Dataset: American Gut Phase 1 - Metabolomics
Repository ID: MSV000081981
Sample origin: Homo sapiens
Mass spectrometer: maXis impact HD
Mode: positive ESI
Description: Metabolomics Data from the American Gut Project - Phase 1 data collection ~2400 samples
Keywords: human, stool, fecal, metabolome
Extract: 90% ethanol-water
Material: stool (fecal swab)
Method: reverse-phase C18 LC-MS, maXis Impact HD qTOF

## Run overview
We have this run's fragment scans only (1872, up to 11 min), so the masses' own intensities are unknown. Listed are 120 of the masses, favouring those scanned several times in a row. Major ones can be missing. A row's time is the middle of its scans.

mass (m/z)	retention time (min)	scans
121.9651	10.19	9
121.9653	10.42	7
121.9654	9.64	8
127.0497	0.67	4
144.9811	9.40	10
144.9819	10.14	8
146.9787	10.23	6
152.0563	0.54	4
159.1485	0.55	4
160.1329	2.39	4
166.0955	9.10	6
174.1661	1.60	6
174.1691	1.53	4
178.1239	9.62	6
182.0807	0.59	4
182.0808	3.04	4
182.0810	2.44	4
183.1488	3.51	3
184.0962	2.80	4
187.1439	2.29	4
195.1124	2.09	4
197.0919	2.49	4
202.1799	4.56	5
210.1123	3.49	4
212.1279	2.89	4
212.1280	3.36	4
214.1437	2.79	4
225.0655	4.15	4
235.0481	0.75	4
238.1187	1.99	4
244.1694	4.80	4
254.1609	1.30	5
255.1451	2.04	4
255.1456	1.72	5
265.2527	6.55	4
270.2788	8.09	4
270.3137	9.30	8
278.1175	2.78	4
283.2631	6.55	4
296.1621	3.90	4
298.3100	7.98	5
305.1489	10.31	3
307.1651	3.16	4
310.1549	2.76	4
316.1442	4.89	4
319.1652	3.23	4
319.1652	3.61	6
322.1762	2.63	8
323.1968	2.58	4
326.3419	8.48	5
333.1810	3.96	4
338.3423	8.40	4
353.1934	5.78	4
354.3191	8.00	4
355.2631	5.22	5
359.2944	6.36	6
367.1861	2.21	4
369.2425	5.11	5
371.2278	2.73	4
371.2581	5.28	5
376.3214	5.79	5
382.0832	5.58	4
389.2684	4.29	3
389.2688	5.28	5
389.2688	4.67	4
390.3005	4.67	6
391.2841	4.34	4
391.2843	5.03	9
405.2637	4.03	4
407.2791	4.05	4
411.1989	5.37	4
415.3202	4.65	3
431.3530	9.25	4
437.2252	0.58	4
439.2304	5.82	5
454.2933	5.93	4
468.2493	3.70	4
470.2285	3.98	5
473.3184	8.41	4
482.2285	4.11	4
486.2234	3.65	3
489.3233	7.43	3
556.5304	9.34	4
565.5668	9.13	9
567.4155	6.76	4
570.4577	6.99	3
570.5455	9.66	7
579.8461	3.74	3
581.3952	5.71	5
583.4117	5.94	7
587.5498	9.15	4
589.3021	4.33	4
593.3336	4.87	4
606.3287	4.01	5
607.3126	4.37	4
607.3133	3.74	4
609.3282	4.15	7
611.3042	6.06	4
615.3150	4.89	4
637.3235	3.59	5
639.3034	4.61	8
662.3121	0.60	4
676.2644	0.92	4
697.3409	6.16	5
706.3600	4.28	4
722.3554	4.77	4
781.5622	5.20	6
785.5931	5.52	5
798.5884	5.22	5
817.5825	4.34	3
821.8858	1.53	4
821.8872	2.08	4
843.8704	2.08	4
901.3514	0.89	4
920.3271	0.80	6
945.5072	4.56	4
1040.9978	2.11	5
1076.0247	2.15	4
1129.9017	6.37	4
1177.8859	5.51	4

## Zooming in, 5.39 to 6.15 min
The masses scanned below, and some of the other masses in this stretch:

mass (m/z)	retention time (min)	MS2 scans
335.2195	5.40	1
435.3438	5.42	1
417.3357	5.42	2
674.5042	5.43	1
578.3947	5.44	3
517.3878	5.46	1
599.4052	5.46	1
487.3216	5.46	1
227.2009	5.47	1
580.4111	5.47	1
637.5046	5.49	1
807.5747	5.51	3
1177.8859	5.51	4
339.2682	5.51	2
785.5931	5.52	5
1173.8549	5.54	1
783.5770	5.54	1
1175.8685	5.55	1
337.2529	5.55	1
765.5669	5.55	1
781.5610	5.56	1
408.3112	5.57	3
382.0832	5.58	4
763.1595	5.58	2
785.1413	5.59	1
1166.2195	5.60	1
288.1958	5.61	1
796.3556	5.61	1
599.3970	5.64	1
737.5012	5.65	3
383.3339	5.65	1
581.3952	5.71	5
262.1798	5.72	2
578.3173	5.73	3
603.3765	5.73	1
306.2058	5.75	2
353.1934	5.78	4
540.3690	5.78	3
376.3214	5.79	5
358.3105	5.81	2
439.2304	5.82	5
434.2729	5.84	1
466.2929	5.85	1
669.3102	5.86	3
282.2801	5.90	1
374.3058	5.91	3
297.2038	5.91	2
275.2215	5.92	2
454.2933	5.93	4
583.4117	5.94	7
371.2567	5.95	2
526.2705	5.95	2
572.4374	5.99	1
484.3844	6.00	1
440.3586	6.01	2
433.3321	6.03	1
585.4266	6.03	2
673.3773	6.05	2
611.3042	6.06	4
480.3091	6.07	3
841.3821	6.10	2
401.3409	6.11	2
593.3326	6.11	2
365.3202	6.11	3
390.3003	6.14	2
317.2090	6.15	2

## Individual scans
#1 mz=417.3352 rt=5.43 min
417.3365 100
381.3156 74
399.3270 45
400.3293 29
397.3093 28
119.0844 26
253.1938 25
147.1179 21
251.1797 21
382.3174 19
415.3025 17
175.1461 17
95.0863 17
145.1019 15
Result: Composition C27H45O3+; not identified further.

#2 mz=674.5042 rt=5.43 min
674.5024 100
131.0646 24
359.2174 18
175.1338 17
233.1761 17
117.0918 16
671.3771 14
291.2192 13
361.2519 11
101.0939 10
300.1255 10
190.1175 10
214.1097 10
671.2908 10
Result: Best ion formula, uncertain: C33H72NO12+. A better scan would help confirm this.

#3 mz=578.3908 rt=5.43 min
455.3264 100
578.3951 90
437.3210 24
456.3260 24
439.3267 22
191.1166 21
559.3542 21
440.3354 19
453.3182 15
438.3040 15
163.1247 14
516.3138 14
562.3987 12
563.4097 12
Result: Not annotated.

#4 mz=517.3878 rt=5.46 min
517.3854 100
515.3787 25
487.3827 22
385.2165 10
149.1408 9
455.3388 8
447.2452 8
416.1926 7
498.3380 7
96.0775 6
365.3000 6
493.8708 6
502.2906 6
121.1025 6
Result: Best ion formula, uncertain: C32H53O5+. A better scan would help confirm this.

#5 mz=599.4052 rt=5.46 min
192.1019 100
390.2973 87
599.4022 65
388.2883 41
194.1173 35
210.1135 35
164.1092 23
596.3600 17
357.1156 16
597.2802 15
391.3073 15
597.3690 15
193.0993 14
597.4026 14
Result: Best ion formula, uncertain: C35H55N2O6+. Confidence 0.57.
Peaks:
- 192.1019 = C11H14NO2+
- 194.1173 = C11H16NO2+
- 388.2883 = C27H36N2+•
- 391.3073 = C24H41NO3+•
- 599.4022 = C35H55N2O6+ precursor

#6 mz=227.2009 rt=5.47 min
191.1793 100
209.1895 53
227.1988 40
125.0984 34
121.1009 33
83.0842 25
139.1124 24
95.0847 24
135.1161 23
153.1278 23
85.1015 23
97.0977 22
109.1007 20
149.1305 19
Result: [M+H]+ of C14H26O2; a weak lead is delta-Tetradecalactone, CCCCCCCCCC1CCCC(=O)O1 or something close to it. Confidence 0.51.
Peaks:
- 85.1015 = C6H13+
- 95.0847 = C7H11+
- 109.1007 = C8H13+
- 121.1009 = C9H13+
- 139.1124 = C9H15O+
- 153.1278 = C10H17O+
- 191.1793 = C14H23+
- 209.1895 = C14H25O+
- 227.1988 = C14H27O2+ precursor
Candidates for C14H26O2 [M+H]+, with the chance of each:
- 36% delta-Tetradecalactone, CCCCCCCCCC1CCCC(=O)O1
- 7% gamma-Tetradecalactone, CCCCCCCCCCC1CCC(=O)O1
- 4% 8-heptyloxocan-2-one, CCCCCCCC1CCCCCC(=O)O1
- 53% not listed

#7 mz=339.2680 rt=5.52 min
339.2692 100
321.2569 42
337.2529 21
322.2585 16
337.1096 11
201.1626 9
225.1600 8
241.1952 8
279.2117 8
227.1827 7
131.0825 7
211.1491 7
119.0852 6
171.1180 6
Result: Composition C24H35O+; not identified further.

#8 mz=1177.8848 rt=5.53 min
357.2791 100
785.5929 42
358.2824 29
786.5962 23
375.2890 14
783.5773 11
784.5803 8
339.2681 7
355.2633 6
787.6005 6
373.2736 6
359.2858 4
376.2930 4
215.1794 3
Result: Best ion formula, uncertain: C71H122N2O9P+. A better scan would help confirm this. Confidence 0.76.
Peaks:
- 339.2681 = C24H35O+
- 355.2633 = C24H35O2+
- 357.2791 = C24H37O2+
- 373.2736 = C24H37O3+
- 375.2890 = C24H39O3+

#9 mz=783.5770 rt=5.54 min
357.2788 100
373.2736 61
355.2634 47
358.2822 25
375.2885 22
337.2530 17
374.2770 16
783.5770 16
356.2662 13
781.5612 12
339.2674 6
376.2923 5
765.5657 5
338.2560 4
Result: [M+H]+ of C48H78O8; a weak lead is CC(CCC(=O)O)C1CCC2C3C(O)CC4CC(OC(=O)CCC(C)C5CCC6C7C(O)CC8CC(O)CCC8(C)C7CC(O)C56C)CCC4(C)C3CCC12C or something close to it. Confidence 0.51.
Peaks:
- 337.2530 = C24H33O+
- 339.2674 = C24H35O+
- 355.2634 = C24H35O2+
- 357.2788 = C24H37O2+
- 373.2736 = C24H37O3+
- 375.2885 = C24H39O3+
- 765.5657 = C48H77O7+
- 783.5770 = C48H79O8+ precursor
Candidates for C48H78O8 [M+H]+, with the chance of each:
- 38% CC(CCC(=O)O)C1CCC2C3C(O)CC4CC(OC(=O)CCC(C)C5CCC6C7C(O)CC8CC(O)CCC8(C)C7CC(O)C56C)CCC4(C)C3CCC12C
- 10% CC(CCC(=O)OC1CCC2(C)C(C1)CC(O)C1C2CC(O)C2(C)C(C(C)CCC(=O)O)CCC12)C1CCC2C3CCC4CC(O)CCC4(C)C3CC(O)C12C
- 7% CC(CCC(=O)OC1CCC2(C)C(C1)CC(O)C1C2CC(O)C2(C)C(C(C)CCC(=O)O)CCC12)C1CCC2C3C(O)CC4CC(O)CCC4(C)C3CCC12C
- 45% not listed

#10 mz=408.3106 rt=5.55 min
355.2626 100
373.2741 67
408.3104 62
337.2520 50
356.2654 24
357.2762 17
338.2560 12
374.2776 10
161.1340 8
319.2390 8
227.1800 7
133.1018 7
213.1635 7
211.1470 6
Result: Composition C24H42NO4+; not identified further. Confidence 0.97. Class: Steroids and steroid derivatives. A better scan would help confirm this.
Peaks:
- 133.1018 = C10H13+
- 211.1470 = C16H19+
- 213.1635 = C16H21+
- 337.2520 = C24H33O+
- 355.2626 = C24H35O2+
- 373.2741 = C24H37O3+
- 408.3104 = C24H42NO4+ precursor
Candidates for C24H38O4 [M+NH4]+, with the chance of each:
- 24% 3a,7k-chenodeoxy-cholic-acid, CC(CCC(=O)O)C1CCC2C3C(=O)CC4CC(O)CCC4(C)C3CCC12C
- 19% 7alpha-hydroxy-3-oxo-5beta-cholan-24-oate, CC(CCC(=O)O)C1CCC2C3C(O)CC4CC(=O)CCC4(C)C3CCC12C
- 6% 12alpha-hydroxy-3-oxo-5beta-cholan-24-oate, CC(CCC(=O)O)C1CCC2C3CCC4CC(=O)CCC4(C)C3CC(O)C12C
- 5% CC(CCC(=O)O)C1CCC2C3CC(=O)C4CC(O)CCC4(C)C3CCC12C
- 3% 12-Ketolithocholic acid, CC(CCC(=O)O)C1CCC2C3CCC4CC(O)CCC4(C)C3CC(=O)C12C
- 43% not listed

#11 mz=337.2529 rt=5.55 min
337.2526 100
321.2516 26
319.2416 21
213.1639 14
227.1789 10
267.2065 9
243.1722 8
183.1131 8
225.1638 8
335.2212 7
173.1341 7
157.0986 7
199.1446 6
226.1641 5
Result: Best ion formula, uncertain: C24H33O+. Another ion of the same compound would help confirm this.

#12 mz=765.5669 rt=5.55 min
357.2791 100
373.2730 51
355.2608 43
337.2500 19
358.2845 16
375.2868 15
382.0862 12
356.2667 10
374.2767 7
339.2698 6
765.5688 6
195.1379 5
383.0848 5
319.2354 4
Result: Comes out with scan 9, and the two masses fit one molecule, C48H78O8, as [M+H]+ there and [M+H-H2O]+ here. That would make the ion C48H77O7+.
Peaks:
- 195.1379 = C12H19O2+
- 355.2608 = C24H35O2+
- 357.2791 = C24H37O2+
- 373.2730 = C24H37O3+
- 375.2868 = C24H39O3+
- 765.5688 = C48H77O7+ precursor

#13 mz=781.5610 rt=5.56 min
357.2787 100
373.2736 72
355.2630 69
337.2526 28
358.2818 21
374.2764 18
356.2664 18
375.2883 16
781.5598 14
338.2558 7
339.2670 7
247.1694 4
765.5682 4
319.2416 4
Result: Composition C48H77O8+; not identified further. Confidence 0.98. Class: Steroids and steroid derivatives.
Peaks:
- 247.1694 = C16H23O2+
- 319.2416 = C24H31+
- 337.2526 = C24H33O+
- 339.2670 = C24H35O+
- 355.2630 = C24H35O2+
- 357.2787 = C24H37O2+
- 373.2736 = C24H37O3+
- 375.2883 = C24H39O3+
- 781.5598 = C48H77O8+ precursor

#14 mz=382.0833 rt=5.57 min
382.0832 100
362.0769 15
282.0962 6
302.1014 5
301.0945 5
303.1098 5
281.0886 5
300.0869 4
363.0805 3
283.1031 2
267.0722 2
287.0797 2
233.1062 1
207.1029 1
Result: [M+H]+ of celecoxib (C17H14F3N3O2S); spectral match. Cc1ccc(-c2cc(C(F)(F)F)nn2-c2ccc(S(N)(=O)=O)cc2)cc1.
Peaks:
- 233.1062 = C16H13N2+
- 283.1031 = C17H13F2N2+
- 287.0797 = C16H10F3N2+
- 300.0869 = C17H11F3N2+•
- 301.0945 = C17H12F3N2+ from *c1ccc(-n2nc(C(F)(F)F)cc2-c2ccc(C)cc2)cc1
- 302.1014 = C17H13F3N2+•
- 303.1098 = C17H14F3N2+ from *c1ccc(-n2nc(C(F)(F)F)cc2-c2ccc(C)cc2)cc1
- 362.0769 = C17H14F2N3O2S+
- 382.0832 = C17H15F3N3O2S+ precursor

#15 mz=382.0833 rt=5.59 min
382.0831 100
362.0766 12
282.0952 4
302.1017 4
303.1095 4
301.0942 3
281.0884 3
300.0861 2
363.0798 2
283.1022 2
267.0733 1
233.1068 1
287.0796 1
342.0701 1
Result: celecoxib, C17H14F3N3O2S, [M+H]+, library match (level 2). SMILES Cc1ccc(-c2cc(C(F)(F)F)nn2-c2ccc(S(N)(=O)=O)cc2)cc1.
Peaks:
- 282.0952 = C17H12F2N2+•
- 283.1022 = C17H13F2N2+
- 287.0796 = C16H10F3N2+
- 301.0942 = C17H12F3N2+ from *c1ccc(-n2nc(C(F)(F)F)cc2-c2ccc(C)cc2)cc1
- 302.1017 = C17H13F3N2+•
- 303.1095 = C17H14F3N2+ from *c1ccc(-n2nc(C(F)(F)F)cc2-c2ccc(C)cc2)cc1
- 362.0766 = C17H14F2N3O2S+
- 382.0831 = C17H15F3N3O2S+ precursor

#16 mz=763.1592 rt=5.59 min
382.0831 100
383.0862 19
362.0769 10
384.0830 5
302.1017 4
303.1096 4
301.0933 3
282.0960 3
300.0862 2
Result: Comes out with scan 14, and together they fit one molecule, C17H14F3N3O2S, as [M+H]+ there and [2M+H]+ here. [2M+H]+ of C17H14F3N3O2S; probably celecoxib, Cc1ccc(-c2cc(C(F)(F)F)nn2-c2ccc(S(N)(=O)=O)cc2)cc1 or a near isomer. Another ion of the same compound would help confirm this. Confidence 0.74.

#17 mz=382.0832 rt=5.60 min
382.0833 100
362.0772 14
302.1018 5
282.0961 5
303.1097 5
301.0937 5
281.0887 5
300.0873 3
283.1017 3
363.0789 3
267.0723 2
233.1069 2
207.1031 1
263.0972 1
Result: C17H14F3N3O2S, seen as [M+H]+. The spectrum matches celecoxib, Cc1ccc(-c2cc(C(F)(F)F)nn2-c2ccc(S(N)(=O)=O)cc2)cc1 (MSI level 2).
Peaks:
- 263.0972 = C14H13F2N2O+
- 300.0873 = C17H11F3N2+•
- 301.0937 = C17H12F3N2+ from *c1ccc(-n2nc(C(F)(F)F)cc2-c2ccc(C)cc2)cc1
- 302.1018 = C17H13F3N2+•
- 303.1097 = C17H14F3N2+ from *c1ccc(-n2nc(C(F)(F)F)cc2-c2ccc(C)cc2)cc1
- 362.0772 = C17H14F2N3O2S+
- 382.0833 = C17H15F3N3O2S+ precursor

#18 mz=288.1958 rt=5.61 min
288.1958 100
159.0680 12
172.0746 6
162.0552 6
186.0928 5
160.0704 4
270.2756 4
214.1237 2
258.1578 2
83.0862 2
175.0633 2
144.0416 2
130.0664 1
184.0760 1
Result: Composition C18H26NO2+; not identified further. A better scan would help confirm this. Confidence 0.90.
Peaks:
- 83.0862 = C6H11+
- 159.0680 = C10H9NO+•
- 162.0552 = C9H8NO2+
- 172.0746 = C11H10NO+
- 175.0633 = C10H9NO2+•
- 288.1958 = C18H26NO2+ precursor

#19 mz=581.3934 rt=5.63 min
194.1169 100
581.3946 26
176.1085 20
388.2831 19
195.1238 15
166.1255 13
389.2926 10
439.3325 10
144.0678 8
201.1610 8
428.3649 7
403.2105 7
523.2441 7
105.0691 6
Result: Fragments with one fitting formula: 105.0691 C8H9+.

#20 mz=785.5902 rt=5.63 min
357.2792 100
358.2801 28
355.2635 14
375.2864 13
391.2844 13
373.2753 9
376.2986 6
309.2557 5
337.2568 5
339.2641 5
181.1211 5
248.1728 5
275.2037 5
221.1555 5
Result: Composition C48H81O8+; not identified further. Confidence 1.00.
Peaks:
- 181.1211 = C11H17O2+
- 309.2557 = C23H33+
- 337.2568 = C17H37O6+
- 355.2635 = C24H35O2+
- 357.2792 = C24H37O2+
- 391.2844 = C24H39O4+

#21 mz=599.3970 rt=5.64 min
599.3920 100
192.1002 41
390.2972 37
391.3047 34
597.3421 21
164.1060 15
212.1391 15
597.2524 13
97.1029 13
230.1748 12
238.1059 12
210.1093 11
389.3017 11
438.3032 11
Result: Not annotated.

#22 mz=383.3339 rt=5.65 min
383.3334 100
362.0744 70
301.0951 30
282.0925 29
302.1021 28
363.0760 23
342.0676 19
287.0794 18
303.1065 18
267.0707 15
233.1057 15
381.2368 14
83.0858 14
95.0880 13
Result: Fragments with one fitting formula: 83.0858 C6H11+.

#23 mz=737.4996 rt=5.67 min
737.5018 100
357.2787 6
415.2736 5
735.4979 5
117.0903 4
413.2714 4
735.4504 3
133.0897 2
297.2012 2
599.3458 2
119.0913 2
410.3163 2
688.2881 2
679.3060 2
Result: Best ion formula, uncertain: C36H74NaO13+. Another ion of the same compound would help confirm this.

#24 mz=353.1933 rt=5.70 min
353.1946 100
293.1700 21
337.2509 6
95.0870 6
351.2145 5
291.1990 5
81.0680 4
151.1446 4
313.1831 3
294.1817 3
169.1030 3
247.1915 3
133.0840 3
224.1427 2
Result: Best ion formula, uncertain: C17H30NaO6+.

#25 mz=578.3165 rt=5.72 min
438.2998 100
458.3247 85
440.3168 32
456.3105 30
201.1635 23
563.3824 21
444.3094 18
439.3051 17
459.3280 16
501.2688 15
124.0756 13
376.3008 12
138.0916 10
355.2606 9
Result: Best ion formula, uncertain: C27H48NO12+. A better scan would help confirm this.

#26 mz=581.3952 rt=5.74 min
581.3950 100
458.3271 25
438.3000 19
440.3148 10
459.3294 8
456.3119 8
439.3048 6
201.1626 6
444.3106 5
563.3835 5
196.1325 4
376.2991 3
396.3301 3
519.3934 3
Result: Composition C35H53N2O5+; not identified further. Another ion of the same compound would help confirm this. Confidence 0.91.
Peaks:
- 196.1325 = C11H18NO2+
- 201.1626 = C15H21+
- 376.2991 = C27H38N+
- 438.3000 = C28H40NO3+
- 440.3148 = C28H42NO3+
- 444.3106 = C27H42NO4+
- 456.3119 = C28H42NO4+
- 458.3271 = C28H44NO4+
- 519.3934 = C34H51N2O2+
- 563.3835 = C35H51N2O4+
- 581.3950 = C35H53N2O5+ precursor

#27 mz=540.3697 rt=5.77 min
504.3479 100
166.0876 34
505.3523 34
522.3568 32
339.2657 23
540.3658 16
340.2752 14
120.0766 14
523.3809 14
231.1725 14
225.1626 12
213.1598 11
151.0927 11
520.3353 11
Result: Composition C33H50NO5+; not identified further. Confidence 0.92.
Peaks:
- 225.1626 = C17H21+
- 339.2657 = C24H35O+
- 340.2752 = C24H36O+•
- 504.3479 = C33H46NO3+
- 522.3568 = C33H48NO4+
- 540.3658 = C33H50NO5+ precursor

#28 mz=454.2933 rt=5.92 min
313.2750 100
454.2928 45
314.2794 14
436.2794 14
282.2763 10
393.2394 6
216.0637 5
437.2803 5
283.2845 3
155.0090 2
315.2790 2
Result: Fragments are those of a lysophosphatidylethanolamine. Mass fits LPE 16:0, C21H44NO7P, as [M+H]+.
Peaks:
- 216.0637 = C5H15NO6P+
- 393.2394 = C19H38O6P+
- 436.2794 = C21H43NO6P+
- 454.2928 = C21H45NO7P+ precursor

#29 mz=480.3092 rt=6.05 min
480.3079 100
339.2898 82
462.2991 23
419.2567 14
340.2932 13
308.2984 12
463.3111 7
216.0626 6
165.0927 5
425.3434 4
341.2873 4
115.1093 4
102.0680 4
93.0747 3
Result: Fragments are those of a lysophosphatidylethanolamine. Mass fits LPE 18:1, C23H46NO7P, as [M+H]+.
Peaks:
- 216.0626 = C5H15NO6P+
- 339.2898 = C21H39O3+
- 419.2567 = C21H40O6P+
- 462.2991 = C23H45NO6P+
- 480.3079 = C23H47NO7P+ precursor

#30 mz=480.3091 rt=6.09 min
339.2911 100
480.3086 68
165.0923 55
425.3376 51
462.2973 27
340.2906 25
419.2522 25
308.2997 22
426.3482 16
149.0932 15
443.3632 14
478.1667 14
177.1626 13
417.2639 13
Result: Lipid: LPE 18:1 (C23H46NO7P, [M+H]+).
Peaks:
- 177.1626 = C13H21+
- 462.2973 = C23H45NO6P+
- 480.3086 = C23H47NO7P+ precursor

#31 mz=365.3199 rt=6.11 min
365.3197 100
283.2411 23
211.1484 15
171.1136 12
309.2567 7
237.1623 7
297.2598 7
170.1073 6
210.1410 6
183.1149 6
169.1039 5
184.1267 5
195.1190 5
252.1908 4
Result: Composition C27H41+; not identified further. May be an in-source fragment.

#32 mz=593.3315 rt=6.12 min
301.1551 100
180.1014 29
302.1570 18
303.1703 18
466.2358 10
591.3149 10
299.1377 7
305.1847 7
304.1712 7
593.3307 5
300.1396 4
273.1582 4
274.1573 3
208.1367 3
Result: Likely formula C33H44N4O6 ([M+H]+, ion C33H45N4O6+). Confidence 0.93.
Peaks:
- 180.1014 = C10H14NO2+
- 273.1582 = C16H21N2O2+
- 299.1377 = C17H19N2O3+
- 301.1551 = C17H21N2O3+
- 303.1703 = C17H23N2O3+
- 305.1847 = C17H25N2O3+
- 466.2358 = C31H32NO3+
- 593.3307 = C33H45N4O6+ precursor
Candidates for C33H44N4O6 [M+H]+, with the chance of each:
- 45% Urobilinogen, CCC1=C(C)C(Cc2[nH]c(Cc3[nH]c(CC4NC(=O)C(C)=C4CC)c(C)c3CCC(=O)O)c(CCC(=O)O)c2C)NC1=O
- 55% not listed

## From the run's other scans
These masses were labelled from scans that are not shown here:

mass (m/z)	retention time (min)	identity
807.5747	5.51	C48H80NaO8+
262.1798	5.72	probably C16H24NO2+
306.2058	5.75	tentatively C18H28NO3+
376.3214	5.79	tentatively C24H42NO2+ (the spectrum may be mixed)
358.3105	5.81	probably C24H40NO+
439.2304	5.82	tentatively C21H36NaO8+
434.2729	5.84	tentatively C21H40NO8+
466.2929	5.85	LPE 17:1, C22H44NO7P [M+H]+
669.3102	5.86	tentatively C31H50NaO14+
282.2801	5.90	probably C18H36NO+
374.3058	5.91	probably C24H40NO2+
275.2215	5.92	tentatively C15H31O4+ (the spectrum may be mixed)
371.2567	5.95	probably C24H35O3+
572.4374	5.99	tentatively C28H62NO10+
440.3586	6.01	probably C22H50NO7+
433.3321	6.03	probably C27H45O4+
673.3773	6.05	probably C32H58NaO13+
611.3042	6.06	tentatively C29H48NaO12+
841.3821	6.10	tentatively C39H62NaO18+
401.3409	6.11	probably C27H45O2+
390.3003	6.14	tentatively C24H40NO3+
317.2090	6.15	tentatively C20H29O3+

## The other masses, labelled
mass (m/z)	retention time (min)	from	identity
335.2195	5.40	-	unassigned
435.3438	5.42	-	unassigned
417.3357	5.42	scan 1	probably C27H45O3+
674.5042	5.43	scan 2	tentatively C33H72NO12+
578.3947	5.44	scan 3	unassigned
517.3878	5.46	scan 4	tentatively C32H53O5+
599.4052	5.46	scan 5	tentatively C35H55N2O6+
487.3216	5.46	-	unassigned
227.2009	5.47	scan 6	tentatively delta-Tetradecalactone or an isomer, C14H26O2 [M+H]+
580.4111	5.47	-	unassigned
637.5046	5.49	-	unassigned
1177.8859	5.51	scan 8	tentatively C71H122N2O9P+
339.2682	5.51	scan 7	probably C24H35O+
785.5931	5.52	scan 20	C48H81O8+
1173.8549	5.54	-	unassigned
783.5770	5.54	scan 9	tentatively CC(CCC(=O)O)C1CCC2C3C(O)CC4CC(OC(=O)CCC(C)C5CCC6C7C(O)CC8CC(O)CCC8(C)C7CC(O)C56C)CCC4(C)C3CCC12C or an isomer, C48H78O8 [M+H]+
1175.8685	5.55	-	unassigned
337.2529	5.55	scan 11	tentatively C24H33O+
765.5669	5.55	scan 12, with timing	probably [M+H-H2O]+ of the molecule that gives 783.5770 (C48H78O8)
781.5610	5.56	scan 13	C48H77O8+
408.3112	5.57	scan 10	probably C24H42NO4+
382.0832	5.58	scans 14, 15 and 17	putatively celecoxib, C17H14F3N3O2S [M+H]+
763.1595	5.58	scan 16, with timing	probably [2M+H]+ of the molecule that gives 382.0832 (putatively celecoxib)
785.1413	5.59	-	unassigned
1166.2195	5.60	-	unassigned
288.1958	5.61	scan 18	probably C18H26NO2+
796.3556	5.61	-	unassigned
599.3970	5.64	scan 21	unassigned
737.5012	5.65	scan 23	tentatively C36H74NaO13+
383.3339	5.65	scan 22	unassigned
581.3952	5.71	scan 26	probably C35H53N2O5+
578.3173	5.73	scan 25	tentatively C27H48NO12+
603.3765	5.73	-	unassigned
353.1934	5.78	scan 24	tentatively C17H30NaO6+
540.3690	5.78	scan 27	C33H50NO5+
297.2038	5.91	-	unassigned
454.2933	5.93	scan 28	LPE 16:0, C21H44NO7P [M+H]+
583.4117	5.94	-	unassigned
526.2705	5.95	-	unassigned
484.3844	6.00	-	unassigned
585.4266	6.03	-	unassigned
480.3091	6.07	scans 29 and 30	LPE 18:1, C23H46NO7P [M+H]+
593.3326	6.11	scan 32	probably C33H44N4O6 [M+H]+
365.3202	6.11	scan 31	probably C27H41+

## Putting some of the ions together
- At 5.54 min, 2 masses probably come from one molecule, tentatively CC(CCC(=O)O)C1CCC2C3C(O)CC4CC(OC(=O)CCC(C)C5CCC6C7C(O)CC8CC(O)CCC8(C)C7CC(O)C56C)CCC4(C)C3CCC12C or an isomer (C48H78O8): 783.5770 [M+H]+ and 765.5669 [M+H-H2O]+.
- At 5.58 min, 2 masses probably come from one molecule, putatively celecoxib (C17H14F3N3O2S): 382.0832 [M+H]+ and 763.1595 [2M+H]+.